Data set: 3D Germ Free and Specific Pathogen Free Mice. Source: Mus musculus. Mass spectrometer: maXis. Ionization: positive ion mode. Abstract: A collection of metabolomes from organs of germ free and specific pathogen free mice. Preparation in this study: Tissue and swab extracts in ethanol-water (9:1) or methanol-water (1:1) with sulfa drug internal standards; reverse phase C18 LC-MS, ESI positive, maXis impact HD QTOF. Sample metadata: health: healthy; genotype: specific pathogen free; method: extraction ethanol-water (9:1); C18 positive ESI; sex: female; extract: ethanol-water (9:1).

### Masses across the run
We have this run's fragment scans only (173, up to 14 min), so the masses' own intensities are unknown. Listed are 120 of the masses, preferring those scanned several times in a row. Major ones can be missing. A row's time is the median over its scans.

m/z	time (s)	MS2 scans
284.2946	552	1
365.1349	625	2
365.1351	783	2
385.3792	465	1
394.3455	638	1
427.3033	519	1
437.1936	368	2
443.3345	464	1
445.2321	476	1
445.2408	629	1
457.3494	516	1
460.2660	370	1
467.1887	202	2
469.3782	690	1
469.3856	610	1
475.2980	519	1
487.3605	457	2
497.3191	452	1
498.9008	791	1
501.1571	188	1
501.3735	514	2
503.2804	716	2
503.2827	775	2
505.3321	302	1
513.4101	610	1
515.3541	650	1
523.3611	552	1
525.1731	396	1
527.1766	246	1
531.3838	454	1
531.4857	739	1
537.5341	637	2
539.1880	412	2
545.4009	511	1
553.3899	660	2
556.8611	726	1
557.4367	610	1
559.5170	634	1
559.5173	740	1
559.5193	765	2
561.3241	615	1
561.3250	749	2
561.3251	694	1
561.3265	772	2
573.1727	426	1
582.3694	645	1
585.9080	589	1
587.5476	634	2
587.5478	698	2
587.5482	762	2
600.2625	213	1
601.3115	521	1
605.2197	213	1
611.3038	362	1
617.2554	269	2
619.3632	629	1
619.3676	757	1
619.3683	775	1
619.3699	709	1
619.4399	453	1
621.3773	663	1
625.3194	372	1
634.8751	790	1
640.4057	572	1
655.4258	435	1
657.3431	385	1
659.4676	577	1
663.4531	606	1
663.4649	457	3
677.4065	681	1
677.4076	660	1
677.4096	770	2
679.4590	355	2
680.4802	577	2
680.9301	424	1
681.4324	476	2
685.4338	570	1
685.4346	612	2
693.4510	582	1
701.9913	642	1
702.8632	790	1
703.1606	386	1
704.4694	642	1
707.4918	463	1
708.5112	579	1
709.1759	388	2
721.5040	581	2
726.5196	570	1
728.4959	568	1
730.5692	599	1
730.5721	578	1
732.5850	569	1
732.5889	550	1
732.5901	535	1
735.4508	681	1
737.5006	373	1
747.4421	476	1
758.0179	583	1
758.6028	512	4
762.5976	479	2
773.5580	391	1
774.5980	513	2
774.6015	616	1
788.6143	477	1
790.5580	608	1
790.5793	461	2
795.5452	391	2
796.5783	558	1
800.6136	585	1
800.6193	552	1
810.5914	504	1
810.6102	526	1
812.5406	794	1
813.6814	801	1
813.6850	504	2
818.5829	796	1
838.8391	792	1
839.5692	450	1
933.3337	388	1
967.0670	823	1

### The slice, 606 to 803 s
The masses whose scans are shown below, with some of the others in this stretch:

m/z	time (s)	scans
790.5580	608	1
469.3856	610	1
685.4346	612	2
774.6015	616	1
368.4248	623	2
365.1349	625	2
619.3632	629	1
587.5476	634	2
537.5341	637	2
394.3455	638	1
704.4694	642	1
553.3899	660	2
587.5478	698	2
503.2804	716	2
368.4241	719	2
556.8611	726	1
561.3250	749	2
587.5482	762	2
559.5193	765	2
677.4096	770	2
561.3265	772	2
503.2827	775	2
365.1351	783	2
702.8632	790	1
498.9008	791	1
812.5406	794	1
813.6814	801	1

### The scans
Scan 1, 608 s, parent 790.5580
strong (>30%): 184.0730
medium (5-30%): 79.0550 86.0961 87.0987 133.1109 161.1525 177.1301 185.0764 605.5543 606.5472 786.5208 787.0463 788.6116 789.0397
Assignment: Likely formula C42H80NO10P ([M+H]+, ion C42H81NO10P+). Confidence 0.74. Class: Glycerophospholipids.
Peaks:
79.0550 C6H7+
86.0961 C5H12N+
184.0730 C5H15NO4P+
606.5472 C38H72NO4+

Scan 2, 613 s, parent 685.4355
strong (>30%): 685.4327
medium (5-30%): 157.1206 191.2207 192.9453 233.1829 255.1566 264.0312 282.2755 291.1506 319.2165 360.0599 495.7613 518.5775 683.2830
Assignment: Ion formula probably C42H63NaO4P+. This ion alone may not settle the call.

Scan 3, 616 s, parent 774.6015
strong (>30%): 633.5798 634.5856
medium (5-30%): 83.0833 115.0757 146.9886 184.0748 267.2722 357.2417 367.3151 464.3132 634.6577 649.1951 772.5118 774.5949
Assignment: Ion formula probably C43H85NO8P+. Confidence 0.81. Class: Glycerophospholipids.
Peaks:
115.0757 C6H11O2+
184.0748 C12H10NO+
464.3132 C23H47NO6P+
633.5798 C41H77O4+
774.5949 C43H85NO8P+ (precursor)

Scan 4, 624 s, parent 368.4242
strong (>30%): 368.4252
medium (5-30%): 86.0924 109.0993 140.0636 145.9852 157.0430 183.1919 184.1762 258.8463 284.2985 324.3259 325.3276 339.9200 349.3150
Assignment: Ion formula probably C25H54N+. This scan alone may not settle the call.

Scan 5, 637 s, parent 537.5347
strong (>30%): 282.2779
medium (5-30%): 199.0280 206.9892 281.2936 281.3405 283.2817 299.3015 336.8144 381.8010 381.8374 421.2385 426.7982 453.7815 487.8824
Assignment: Ion formula probably C34H69N2O2+. Confidence 0.81.
Peaks:
281.2936 C18H37N2+
282.2779 C18H36NO+
Structure candidates for C34H68N2O2 [M+H]+, most likely first:
N-[2-(hexadecanoylamino)ethyl]hexadecanamide, CCCCCCCCCCCCCCCC(=O)NCCNC(=O)CCCCCCCCCCCCCCC: 0.20
other: 0.80

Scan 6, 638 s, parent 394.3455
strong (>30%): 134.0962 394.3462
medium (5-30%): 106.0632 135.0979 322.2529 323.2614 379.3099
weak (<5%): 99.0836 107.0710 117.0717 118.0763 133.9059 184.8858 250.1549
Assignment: Likely formula C28H43N ([M+H]+, ion C28H44N+). Confidence 0.99. Class: Benzene and substituted derivatives.
Peaks:
134.0962 C9H12N+
322.2529 C23H32N+ (loss of C5H12)
323.2614 C23H33N+•
394.3462 C28H44N+ (precursor)

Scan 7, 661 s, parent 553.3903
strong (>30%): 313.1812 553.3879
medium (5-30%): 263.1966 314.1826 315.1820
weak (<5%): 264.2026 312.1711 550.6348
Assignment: Ion formula probably C30H58NaO5S+. Confidence 0.71.
Peaks:
263.1966 C15H28NaO2+
313.1812 C15H30NaO3S+
553.3879 C30H58NaO5S+ (precursor)
Structure candidates for C30H58O5S [M+Na]+, most likely first:
Didodecyl 3,3'-sulphinylbispropionate, CCCCCCCCCCCCOC(=O)CC[S+]([O-])CCC(=O)OCCCCCCCCCCCC: 0.37
other: 0.63

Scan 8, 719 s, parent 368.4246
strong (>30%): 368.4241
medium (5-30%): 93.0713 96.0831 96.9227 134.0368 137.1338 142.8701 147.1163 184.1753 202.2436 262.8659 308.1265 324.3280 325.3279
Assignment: Ion formula probably C25H54N+. This scan alone may not settle the call.

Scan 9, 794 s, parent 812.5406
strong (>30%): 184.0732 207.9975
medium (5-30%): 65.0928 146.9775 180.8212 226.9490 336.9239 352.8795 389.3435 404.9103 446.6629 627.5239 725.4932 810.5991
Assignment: Ion formula probably C44H79NO10P+. Confidence 0.54. Class: Glycerophospholipids.
Peaks:
184.0732 C5H15NO4P+
389.3435 C26H45O2+

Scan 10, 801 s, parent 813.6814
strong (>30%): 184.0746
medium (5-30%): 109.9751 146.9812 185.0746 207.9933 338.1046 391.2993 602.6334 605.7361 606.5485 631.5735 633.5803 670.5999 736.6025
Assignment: Likely formula C47H93N2O6P ([M+H]+, ion C47H94N2O6P+). Confidence 0.74.
Peaks:
736.6025 C44H83NO5P+

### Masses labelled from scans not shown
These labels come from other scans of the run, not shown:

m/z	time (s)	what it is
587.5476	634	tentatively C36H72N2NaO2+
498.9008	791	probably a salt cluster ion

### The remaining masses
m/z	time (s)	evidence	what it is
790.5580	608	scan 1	probably C42H80NO10P [M+H]+
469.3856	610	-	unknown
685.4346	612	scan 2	tentatively C42H63NaO4P+
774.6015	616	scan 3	tentatively C43H85NO8P+
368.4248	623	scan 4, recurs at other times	tentatively C25H54N+ (perhaps background, or a peak's tail)
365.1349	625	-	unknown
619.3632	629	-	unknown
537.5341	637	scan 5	tentatively C34H69N2O2+
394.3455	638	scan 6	probably C28H43N [M+H]+
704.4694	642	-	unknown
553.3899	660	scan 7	tentatively C30H58NaO5S+
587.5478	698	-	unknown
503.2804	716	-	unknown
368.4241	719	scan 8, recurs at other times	tentatively C25H54N+ (perhaps background, or a peak's tail)
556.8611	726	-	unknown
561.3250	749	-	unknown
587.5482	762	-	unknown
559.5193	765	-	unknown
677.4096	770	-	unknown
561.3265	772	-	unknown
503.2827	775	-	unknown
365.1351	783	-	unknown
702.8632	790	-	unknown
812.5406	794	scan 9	tentatively C44H79NO10P+
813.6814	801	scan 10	probably C47H93N2O6P [M+H]+